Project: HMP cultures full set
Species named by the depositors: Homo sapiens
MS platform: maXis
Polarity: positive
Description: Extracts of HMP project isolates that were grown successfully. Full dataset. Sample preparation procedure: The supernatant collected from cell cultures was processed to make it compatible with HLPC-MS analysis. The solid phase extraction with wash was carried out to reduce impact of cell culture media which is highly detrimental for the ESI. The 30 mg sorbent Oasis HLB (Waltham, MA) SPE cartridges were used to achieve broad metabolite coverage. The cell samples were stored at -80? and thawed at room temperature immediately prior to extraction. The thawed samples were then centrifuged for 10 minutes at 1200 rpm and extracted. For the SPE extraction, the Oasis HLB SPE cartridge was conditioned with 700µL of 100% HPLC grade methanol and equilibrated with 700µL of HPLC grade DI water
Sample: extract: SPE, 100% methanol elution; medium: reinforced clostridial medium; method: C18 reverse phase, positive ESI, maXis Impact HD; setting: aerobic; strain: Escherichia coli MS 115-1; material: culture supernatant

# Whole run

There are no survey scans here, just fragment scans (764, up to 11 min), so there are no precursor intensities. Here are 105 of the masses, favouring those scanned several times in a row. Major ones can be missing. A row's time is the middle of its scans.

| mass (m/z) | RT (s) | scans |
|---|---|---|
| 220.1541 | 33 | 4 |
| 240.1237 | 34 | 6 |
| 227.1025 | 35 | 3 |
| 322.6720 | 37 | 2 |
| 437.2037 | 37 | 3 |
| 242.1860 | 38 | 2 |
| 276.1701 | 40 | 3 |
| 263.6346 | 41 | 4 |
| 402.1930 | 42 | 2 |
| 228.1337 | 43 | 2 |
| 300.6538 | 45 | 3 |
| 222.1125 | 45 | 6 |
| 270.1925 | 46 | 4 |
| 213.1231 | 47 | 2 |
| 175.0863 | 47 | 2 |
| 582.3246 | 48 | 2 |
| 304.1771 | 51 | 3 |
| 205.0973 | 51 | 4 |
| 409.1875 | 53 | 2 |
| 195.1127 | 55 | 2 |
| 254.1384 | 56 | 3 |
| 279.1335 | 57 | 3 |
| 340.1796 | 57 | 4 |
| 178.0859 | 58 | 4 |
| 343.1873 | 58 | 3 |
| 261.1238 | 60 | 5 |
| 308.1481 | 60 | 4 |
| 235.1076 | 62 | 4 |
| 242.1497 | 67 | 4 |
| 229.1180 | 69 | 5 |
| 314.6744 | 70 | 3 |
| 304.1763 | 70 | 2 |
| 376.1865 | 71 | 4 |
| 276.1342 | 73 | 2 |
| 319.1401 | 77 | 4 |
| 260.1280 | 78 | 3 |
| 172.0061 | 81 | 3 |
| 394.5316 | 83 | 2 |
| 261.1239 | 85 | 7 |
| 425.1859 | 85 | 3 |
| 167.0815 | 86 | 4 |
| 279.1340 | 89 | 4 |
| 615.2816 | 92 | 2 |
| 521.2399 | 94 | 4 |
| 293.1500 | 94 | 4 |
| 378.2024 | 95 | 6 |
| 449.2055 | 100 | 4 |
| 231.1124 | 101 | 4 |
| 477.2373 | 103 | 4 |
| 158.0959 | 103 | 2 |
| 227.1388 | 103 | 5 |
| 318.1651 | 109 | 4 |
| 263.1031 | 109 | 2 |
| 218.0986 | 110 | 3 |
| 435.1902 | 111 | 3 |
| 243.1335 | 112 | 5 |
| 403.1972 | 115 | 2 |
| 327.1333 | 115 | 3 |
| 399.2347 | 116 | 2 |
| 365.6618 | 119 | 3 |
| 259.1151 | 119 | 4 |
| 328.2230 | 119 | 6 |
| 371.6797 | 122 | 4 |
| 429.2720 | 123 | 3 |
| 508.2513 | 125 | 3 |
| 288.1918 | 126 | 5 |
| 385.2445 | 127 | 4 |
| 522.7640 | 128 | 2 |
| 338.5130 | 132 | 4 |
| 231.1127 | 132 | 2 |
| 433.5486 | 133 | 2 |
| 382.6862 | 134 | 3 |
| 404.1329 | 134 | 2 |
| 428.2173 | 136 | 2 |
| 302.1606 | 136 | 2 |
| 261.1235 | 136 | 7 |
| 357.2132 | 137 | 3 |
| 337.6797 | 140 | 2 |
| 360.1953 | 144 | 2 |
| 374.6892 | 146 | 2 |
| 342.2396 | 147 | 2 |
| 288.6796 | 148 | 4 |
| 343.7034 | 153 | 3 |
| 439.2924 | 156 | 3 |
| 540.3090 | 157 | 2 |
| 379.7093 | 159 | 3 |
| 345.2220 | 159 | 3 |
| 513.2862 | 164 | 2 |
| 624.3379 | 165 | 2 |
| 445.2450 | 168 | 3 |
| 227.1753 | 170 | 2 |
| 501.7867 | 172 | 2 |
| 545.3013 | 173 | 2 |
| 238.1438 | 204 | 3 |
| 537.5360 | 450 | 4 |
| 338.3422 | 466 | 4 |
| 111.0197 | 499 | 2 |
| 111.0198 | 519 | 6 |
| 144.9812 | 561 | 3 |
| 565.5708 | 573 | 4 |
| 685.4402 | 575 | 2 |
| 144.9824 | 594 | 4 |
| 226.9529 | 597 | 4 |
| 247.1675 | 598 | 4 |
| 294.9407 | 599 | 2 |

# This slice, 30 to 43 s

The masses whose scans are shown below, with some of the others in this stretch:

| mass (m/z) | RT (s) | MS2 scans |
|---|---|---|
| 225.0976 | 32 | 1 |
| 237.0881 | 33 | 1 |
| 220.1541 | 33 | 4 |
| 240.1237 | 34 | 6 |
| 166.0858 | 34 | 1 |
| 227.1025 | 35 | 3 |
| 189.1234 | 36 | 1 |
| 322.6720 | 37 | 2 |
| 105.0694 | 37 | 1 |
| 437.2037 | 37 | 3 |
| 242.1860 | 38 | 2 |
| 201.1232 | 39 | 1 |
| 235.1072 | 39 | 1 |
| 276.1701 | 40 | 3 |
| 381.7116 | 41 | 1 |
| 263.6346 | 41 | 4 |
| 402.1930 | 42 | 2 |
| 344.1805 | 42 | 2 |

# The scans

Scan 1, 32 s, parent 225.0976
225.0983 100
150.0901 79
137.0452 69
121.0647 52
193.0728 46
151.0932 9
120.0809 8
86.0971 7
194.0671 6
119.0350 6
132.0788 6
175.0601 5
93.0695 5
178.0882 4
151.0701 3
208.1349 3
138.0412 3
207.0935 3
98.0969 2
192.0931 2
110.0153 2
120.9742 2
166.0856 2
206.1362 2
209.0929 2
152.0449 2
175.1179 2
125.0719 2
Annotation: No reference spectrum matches. Candidate ion formulas, none certain: C9H13N4O3+ 0.84. Top candidate: [M+H]+ of C9H12N4O3. If C9H13N4O3+: assigned ions: 193.0728 C8H9N4O2+, 175.0601 C8H7N4O+, 137.0452 C5H5N4O+, 119.0350 C5H3N4+, 93.0695 C7H9+.

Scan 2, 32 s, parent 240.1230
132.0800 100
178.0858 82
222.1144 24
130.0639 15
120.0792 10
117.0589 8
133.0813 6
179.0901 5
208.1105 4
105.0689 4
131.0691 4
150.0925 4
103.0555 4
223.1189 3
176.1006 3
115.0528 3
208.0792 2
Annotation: [M+H]+ of C12H17NO4; a weak lead is CC(NC(Cc1ccccc1)C(=O)O)C(O)O or something close to it. Class: Carboxylic acids and derivatives.
Peak formulas, by exact mass:
- 178.0858 = C10H12NO2+
- 132.0800 = C9H10N+
- 130.0639 = C9H8N+
- 105.0689 = C8H9+
Possible structures for C12H17NO4 [M+H]+ (probability):
- CC(NC(Cc1ccccc1)C(=O)O)C(O)O, p=50%
- 2-(2,3-dihydroxypropylamino)-3-phenylpropanoic acid, O=C(O)C(Cc1ccccc1)NCC(O)CO, p=10%
- 3-hydroxy-2-[(2-hydroxy-2-phenylethyl)amino]butanoic acid, CC(O)C(NCC(O)c1ccccc1)C(=O)O, p=8%
- something else, p=32%

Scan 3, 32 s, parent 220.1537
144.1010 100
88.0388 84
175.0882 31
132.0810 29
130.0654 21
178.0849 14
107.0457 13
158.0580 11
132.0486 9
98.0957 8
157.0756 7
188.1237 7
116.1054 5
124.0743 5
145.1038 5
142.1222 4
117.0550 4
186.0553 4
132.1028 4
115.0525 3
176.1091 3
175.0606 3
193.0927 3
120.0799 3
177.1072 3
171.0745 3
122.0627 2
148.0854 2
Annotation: Ion C10H22NO4+, likely [M+H]+ of C10H21NO4; structure open.
Peak formulas, by exact mass:
- 144.1010 = C7H14NO2+
- 142.1222 = C8H16NO+
- 132.0810 = C9H10N+
- 124.0743 = C7H10NO+
- 117.0550 = C5H9O3+
- 98.0957 = C6H12N+
- 88.0388 = C3H6NO2+

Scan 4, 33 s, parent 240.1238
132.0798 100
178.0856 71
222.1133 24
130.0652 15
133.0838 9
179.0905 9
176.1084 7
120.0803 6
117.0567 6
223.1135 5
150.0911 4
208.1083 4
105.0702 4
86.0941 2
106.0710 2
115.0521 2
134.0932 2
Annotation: Tentatively CC(NC(Cc1ccccc1)C(=O)O)C(O)O (C12H17NO4, [M+H]+). Class: Carboxylic acids and derivatives.
Peak formulas, by exact mass:
- 222.1133 = C12H16NO3+
- 178.0856 = C10H12NO2+
- 150.0911 = C9H12NO+
- 132.0798 = C9H10N+
- 130.0652 = C9H8N+
Possible structures for C12H17NO4 [M+H]+ (probability):
- CC(NC(Cc1ccccc1)C(=O)O)C(O)O, p=50%
- 2-(2,3-dihydroxypropylamino)-3-phenylpropanoic acid, O=C(O)C(Cc1ccccc1)NCC(O)CO, p=10%
- 3-hydroxy-2-[(2-hydroxy-2-phenylethyl)amino]butanoic acid, CC(O)C(NCC(O)c1ccccc1)C(=O)O, p=8%
- something else, p=32%

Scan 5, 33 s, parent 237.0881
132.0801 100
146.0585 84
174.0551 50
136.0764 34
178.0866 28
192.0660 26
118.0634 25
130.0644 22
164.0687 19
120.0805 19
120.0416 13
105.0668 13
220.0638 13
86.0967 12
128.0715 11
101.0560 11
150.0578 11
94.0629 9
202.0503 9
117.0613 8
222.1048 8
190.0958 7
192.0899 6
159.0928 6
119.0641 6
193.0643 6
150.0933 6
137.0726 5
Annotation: Likely Formylkynurenine, NC(CC(=O)c1ccccc1NC=O)C(=O)O (C11H12N2O4, [M+H]+).
Peak formulas, by exact mass:
- 202.0503 = C11H8NO3+
- 192.0660 = C10H10NO3+
- 178.0866 = C10H12NO2+
- 174.0551 = C10H8NO2+
- 146.0585 = C9H8NO+
- 136.0764 = C8H10NO+
- 132.0801 = C9H10N+
- 130.0644 = C9H8N+
- 128.0715 = C6H10NO2+
Possible structures for C11H12N2O4 [M+H]+ (probability):
- Formylkynurenine, NC(CC(=O)c1ccccc1NC=O)C(=O)O, p=78%
- NC(=O)c1ccccc1NC(=O)CCC(=O)O, p=8%
- 4-(2-aminophenyl)-2-formamido-4-oxobutanoic acid, Nc1ccccc1C(=O)CC(NC=O)C(=O)O, p=3%
- something else, p=11%

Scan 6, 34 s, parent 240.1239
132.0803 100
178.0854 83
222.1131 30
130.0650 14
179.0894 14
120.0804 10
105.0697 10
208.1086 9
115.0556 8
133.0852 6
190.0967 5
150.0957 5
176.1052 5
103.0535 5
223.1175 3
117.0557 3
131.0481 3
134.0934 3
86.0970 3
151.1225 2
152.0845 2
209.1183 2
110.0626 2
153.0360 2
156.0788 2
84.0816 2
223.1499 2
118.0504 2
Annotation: [M+H]+ of C12H17NO4; a weak lead is CC(NC(Cc1ccccc1)C(=O)O)C(O)O or something close to it. Class: Carboxylic acids and derivatives.
Peak formulas, by exact mass:
- 222.1131 = C12H16NO3+
- 178.0854 = C10H12NO2+
- 176.1052 = C11H14NO+
- 132.0803 = C9H10N+
- 130.0650 = C9H8N+
- 105.0697 = C8H9+
- 103.0535 = C8H7+
Possible structures for C12H17NO4 [M+H]+ (probability):
- CC(NC(Cc1ccccc1)C(=O)O)C(O)O, p=50%
- 2-(2,3-dihydroxypropylamino)-3-phenylpropanoic acid, O=C(O)C(Cc1ccccc1)NCC(O)CO, p=10%
- 3-hydroxy-2-[(2-hydroxy-2-phenylethyl)amino]butanoic acid, CC(O)C(NCC(O)c1ccccc1)C(=O)O, p=8%
- something else, p=32%

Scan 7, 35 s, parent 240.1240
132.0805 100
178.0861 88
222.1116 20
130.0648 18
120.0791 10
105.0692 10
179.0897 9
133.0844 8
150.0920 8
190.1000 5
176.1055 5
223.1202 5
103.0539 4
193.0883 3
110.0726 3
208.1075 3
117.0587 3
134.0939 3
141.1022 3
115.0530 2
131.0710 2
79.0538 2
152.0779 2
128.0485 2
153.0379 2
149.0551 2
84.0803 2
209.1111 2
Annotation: [M+H]+ of C12H17NO4; a weak lead is CC(NC(Cc1ccccc1)C(=O)O)C(O)O or something close to it. Class: Carboxylic acids and derivatives.
Peak formulas, by exact mass:
- 222.1116 = C12H16NO3+
- 178.0861 = C10H12NO2+
- 176.1055 = C11H14NO+
- 150.0920 = C9H12NO+
- 132.0805 = C9H10N+
- 130.0648 = C9H8N+
- 105.0692 = C8H9+
- 103.0539 = C8H7+
Possible structures for C12H17NO4 [M+H]+ (probability):
- CC(NC(Cc1ccccc1)C(=O)O)C(O)O, p=50%
- 2-(2,3-dihydroxypropylamino)-3-phenylpropanoic acid, O=C(O)C(Cc1ccccc1)NCC(O)CO, p=10%
- 3-hydroxy-2-[(2-hydroxy-2-phenylethyl)amino]butanoic acid, CC(O)C(NCC(O)c1ccccc1)C(=O)O, p=8%
- something else, p=32%

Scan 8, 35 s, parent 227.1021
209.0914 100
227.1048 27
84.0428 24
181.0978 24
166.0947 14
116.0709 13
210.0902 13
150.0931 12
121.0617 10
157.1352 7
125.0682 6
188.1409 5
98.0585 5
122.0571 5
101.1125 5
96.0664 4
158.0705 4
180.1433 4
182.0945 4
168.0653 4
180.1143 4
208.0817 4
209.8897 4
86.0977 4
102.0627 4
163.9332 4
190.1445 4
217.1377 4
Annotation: Ion C10H15N2O4+, likely [M+H]+ of C10H14N2O4; structure open.
Peak formulas, by exact mass:
- 209.0914 = C10H13N2O3+
- 181.0978 = C9H13N2O2+
- 168.0653 = C8H10NO3+
- 116.0709 = C5H10NO2+

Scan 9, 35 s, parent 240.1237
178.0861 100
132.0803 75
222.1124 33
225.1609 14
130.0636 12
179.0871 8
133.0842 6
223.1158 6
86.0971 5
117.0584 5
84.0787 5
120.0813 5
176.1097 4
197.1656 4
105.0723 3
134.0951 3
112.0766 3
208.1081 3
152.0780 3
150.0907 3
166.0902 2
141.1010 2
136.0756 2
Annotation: Tentatively CC(NC(Cc1ccccc1)C(=O)O)C(O)O (C12H17NO4, [M+H]+). Class: Carboxylic acids and derivatives.
Peak formulas, by exact mass:
- 222.1124 = C12H16NO3+
- 178.0861 = C10H12NO2+
- 132.0803 = C9H10N+
- 130.0636 = C9H8N+
- 86.0971 = C5H12N+
Possible structures for C12H17NO4 [M+H]+ (probability):
- CC(NC(Cc1ccccc1)C(=O)O)C(O)O, p=50%
- 2-(2,3-dihydroxypropylamino)-3-phenylpropanoic acid, O=C(O)C(Cc1ccccc1)NCC(O)CO, p=10%
- 3-hydroxy-2-[(2-hydroxy-2-phenylethyl)amino]butanoic acid, CC(O)C(NCC(O)c1ccccc1)C(=O)O, p=8%
- something else, p=32%

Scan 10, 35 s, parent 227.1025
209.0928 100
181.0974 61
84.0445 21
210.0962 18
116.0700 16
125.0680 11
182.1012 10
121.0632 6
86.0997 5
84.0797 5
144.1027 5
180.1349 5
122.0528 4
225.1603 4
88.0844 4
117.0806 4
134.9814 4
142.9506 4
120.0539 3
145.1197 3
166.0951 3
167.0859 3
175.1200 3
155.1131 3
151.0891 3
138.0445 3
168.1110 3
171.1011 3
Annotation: [M+H]+ of C10H14N2O4; a weak lead is Cyclo(Pro-Glu), O=C(O)CCC1NC(=O)C2CCCN2C1=O or something close to it. Class: Carboxylic acids and derivatives. A better scan would help confirm this.
Peak formulas, by exact mass:
- 209.0928 = C10H13N2O3+
- 181.0974 = C9H13N2O2+
- 144.1027 = C7H14NO2+
- 121.0632 = C8H9O+
- 116.0700 = C5H10NO2+
- 84.0797 = C5H10N+
- 84.0445 = C4H6NO+

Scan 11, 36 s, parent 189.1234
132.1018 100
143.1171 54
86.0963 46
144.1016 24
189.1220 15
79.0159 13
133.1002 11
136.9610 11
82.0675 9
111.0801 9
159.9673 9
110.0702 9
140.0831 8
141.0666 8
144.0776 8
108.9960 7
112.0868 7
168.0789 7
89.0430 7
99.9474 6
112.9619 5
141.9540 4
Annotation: [M+H]+ of C8H16N2O3; a weak lead is Gly-Leu, CC(C)CC(NC(=O)CN)C(=O)O or something close to it. Class: Carboxylic acids and derivatives.
Peak formulas, by exact mass:
- 189.1220 = precursor
- 144.1016 = C7H14NO2+
- 143.1171 = C7H15N2O+
- 141.0666 = C6H9N2O2+
- 132.1018 = C6H14NO2+
- 111.0801 = C7H11O+
- 86.0963 = C5H12N+

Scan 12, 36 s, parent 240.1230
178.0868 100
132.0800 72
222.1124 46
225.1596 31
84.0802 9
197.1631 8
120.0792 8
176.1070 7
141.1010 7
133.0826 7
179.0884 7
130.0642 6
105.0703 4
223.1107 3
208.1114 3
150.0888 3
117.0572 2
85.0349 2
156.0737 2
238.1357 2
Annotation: [M+H]+ of C12H17NO4; a weak lead is CC(NC(Cc1ccccc1)C(=O)O)C(O)O or something close to it. Class: Carboxylic acids and derivatives.
Peak formulas, by exact mass:
- 222.1124 = C12H16NO3+
- 178.0868 = C10H12NO2+
- 176.1070 = C11H14NO+
- 132.0800 = C9H10N+
- 130.0642 = C9H8N+
- 105.0703 = C8H9+
- 84.0802 = C5H10N+
Possible structures for C12H17NO4 [M+H]+ (probability):
- CC(NC(Cc1ccccc1)C(=O)O)C(O)O, p=50%
- 2-(2,3-dihydroxypropylamino)-3-phenylpropanoic acid, O=C(O)C(Cc1ccccc1)NCC(O)CO, p=10%
- 3-hydroxy-2-[(2-hydroxy-2-phenylethyl)amino]butanoic acid, CC(O)C(NCC(O)c1ccccc1)C(=O)O, p=8%
- something else, p=32%

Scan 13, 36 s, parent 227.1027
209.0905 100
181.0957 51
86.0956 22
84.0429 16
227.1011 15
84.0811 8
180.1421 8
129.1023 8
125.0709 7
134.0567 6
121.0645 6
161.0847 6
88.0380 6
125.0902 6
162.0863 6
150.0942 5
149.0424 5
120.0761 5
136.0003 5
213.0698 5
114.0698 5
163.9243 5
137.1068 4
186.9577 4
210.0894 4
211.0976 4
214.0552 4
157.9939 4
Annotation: [M+H]+ of C10H14N2O4; probably Cyclo(Pro-Glu), O=C(O)CCC1NC(=O)C2CCCN2C1=O or a near isomer. Class: Carboxylic acids and derivatives.
Peak formulas, by exact mass:
- 227.1011 = precursor
- 209.0905 = C10H13N2O3+
- 181.0957 = C9H13N2O2+
- 137.1068 = C8H13N2+
- 129.1023 = C6H13N2O+
- 125.0709 = C6H9N2O+
- 121.0645 = C8H9O+
- 88.0380 = C3H6NO2+
- 86.0956 = C5H12N+
- 84.0811 = C5H10N+
- 84.0429 = C4H6NO+

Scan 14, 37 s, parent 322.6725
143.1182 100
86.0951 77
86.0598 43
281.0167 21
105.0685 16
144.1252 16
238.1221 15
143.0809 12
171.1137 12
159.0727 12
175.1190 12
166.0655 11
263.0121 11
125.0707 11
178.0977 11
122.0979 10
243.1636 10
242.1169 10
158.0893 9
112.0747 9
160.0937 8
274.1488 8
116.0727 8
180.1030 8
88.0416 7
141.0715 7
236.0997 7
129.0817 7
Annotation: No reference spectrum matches. No confident formula. By mass alone: 86.0951 C5H12N+, 86.0598 C4H8NO+. Possible markers: 86.0951 (leucine or isoleucine immonium).

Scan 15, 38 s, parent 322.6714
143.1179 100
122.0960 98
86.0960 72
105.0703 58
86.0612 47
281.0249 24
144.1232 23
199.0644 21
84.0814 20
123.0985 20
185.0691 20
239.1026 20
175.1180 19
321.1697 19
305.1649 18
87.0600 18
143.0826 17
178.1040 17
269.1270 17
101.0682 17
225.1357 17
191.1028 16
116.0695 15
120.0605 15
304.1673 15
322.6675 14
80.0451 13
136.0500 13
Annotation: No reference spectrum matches. No confident formula. By mass alone: 122.0960 C8H12N+, 116.0695 C5H10NO2+, 105.0703 C8H9+, 86.0960 C5H12N+, 84.0814 C5H10N+. Possible markers: 86.0960 (leucine or isoleucine immonium), 84.0814 (lysine or pipecolate immonium).

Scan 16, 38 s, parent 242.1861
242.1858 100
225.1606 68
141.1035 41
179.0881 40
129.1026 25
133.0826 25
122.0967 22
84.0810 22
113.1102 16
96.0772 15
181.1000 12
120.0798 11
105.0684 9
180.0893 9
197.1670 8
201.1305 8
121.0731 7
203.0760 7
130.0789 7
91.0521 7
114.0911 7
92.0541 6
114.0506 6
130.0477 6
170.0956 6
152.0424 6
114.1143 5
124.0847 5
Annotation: Best ion formula, uncertain: C12H24N3O2+.

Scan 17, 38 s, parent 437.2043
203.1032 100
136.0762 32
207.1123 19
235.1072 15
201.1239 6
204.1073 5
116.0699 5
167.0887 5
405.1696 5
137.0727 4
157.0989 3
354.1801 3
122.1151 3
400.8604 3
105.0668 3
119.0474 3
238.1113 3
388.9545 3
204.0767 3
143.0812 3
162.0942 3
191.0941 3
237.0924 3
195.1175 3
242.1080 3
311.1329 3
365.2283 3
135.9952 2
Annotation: Ion C20H29N4O7+, likely [M+H]+ of C20H28N4O7; structure open.
Peak formulas, by exact mass:
- 235.1072 = C12H15N2O3+
- 207.1123 = C11H15N2O2+
- 203.1032 = C8H15N2O4+
- 201.1239 = C9H17N2O3+
- 136.0762 = C8H10NO+
- 116.0699 = C5H10NO2+
Possible structures for C20H28N4O7 [M+H]+ (probability):
- CC(N)C(=O)NC(Cc1ccc(O)cc1)C(=O)N1CCCC1C(=O)NC(CO)C(=O)O (in silico), p=21%
- something else, p=79%

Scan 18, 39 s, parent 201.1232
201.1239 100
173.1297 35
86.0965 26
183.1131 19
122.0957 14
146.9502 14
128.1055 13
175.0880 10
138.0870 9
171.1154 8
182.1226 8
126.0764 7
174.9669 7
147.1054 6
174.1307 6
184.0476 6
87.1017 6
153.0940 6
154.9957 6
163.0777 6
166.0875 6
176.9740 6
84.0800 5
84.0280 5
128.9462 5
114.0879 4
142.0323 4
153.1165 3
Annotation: Ion C9H17N2O3+, likely [M+H]+ of C9H16N2O3; structure open.

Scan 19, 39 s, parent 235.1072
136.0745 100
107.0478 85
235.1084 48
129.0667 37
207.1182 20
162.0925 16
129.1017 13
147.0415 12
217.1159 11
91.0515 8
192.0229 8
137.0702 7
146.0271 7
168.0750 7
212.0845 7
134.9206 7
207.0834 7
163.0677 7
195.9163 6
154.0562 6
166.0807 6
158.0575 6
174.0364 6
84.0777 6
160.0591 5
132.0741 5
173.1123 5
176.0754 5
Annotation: Ion C12H15N2O3+, likely [M+H]+ of C12H14N2O3; structure open. Class: Carboxylic acids and derivatives.
Peak formulas, by exact mass:
- 235.1084 = precursor
- 137.0702 = C7H9N2O+
- 136.0745 = C8H10NO+
- 107.0478 = C7H7O+
Possible structures for C12H14N2O3 [M+H]+ (probability):
- cyclo(L-Tyr-Ala), CC1NC(=O)C(Cc2ccc(O)cc2)NC1=O, p=20%
- something else, p=80%

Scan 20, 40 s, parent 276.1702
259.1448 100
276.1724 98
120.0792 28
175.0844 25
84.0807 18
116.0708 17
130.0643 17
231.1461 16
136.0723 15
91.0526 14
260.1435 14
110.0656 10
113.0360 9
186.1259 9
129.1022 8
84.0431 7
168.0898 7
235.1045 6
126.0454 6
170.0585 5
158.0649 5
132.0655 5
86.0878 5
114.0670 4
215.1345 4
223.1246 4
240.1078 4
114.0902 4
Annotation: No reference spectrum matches. Candidate ion formulas, none certain: C15H22N3O2+ 0.92. Top candidate: [M+H]+ of C15H21N3O2. If C15H22N3O2+: fragment formulas: 259.1448 C15H19N2O2+, 186.1259 C13H16N+, 130.0643 C9H8N+, 129.1022 C6H13N2O+, 116.0708 C5H10NO2+, 114.0902 C6H12NO+, 84.0807 C5H10N+, 84.0431 C4H6NO+.

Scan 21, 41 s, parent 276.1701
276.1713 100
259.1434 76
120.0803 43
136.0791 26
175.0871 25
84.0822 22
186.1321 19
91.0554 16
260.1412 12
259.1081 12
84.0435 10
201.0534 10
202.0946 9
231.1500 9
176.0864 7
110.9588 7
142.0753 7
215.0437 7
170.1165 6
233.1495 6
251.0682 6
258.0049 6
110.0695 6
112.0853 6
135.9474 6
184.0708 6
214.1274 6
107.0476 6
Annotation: Best ion formula, uncertain: C15H22N3O2+.
Peak formulas, by exact mass:
- 276.1713 = precursor
- 259.1434 = C15H19N2O2+
- 231.1500 = C14H19N2O+
- 175.0871 = C10H11N2O+
- 170.1165 = C9H16NO2+
- 84.0435 = C4H6NO+

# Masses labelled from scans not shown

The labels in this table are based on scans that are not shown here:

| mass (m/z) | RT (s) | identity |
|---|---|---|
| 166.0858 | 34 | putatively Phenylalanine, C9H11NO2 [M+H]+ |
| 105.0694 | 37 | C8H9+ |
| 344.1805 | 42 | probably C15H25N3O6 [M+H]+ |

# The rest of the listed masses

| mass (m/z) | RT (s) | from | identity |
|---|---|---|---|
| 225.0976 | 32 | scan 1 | unlabelled |
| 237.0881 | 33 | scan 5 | likely Formylkynurenine, C11H12N2O4 [M+H]+ |
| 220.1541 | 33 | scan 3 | probably C10H21NO4 [M+H]+ |
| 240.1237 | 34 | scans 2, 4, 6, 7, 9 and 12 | tentatively CC(NC(Cc1ccccc1)C(=O)O)C(O)O or an isomer, C12H17NO4 [M+H]+ |
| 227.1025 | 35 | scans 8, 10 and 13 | likely Cyclo(Pro-Glu) or an isomer, C10H14N2O4 [M+H]+ |
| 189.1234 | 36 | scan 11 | tentatively Gly-Leu or an isomer, C8H16N2O3 [M+H]+ |
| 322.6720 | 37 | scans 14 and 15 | unlabelled |
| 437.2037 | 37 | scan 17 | probably C20H28N4O7 [M+H]+ |
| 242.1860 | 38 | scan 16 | tentatively C12H24N3O2+ |
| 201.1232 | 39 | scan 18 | probably C9H16N2O3 [M+H]+ |
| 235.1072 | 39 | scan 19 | probably C12H14N2O3 [M+H]+ |
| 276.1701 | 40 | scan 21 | tentatively C15H22N3O2+ |
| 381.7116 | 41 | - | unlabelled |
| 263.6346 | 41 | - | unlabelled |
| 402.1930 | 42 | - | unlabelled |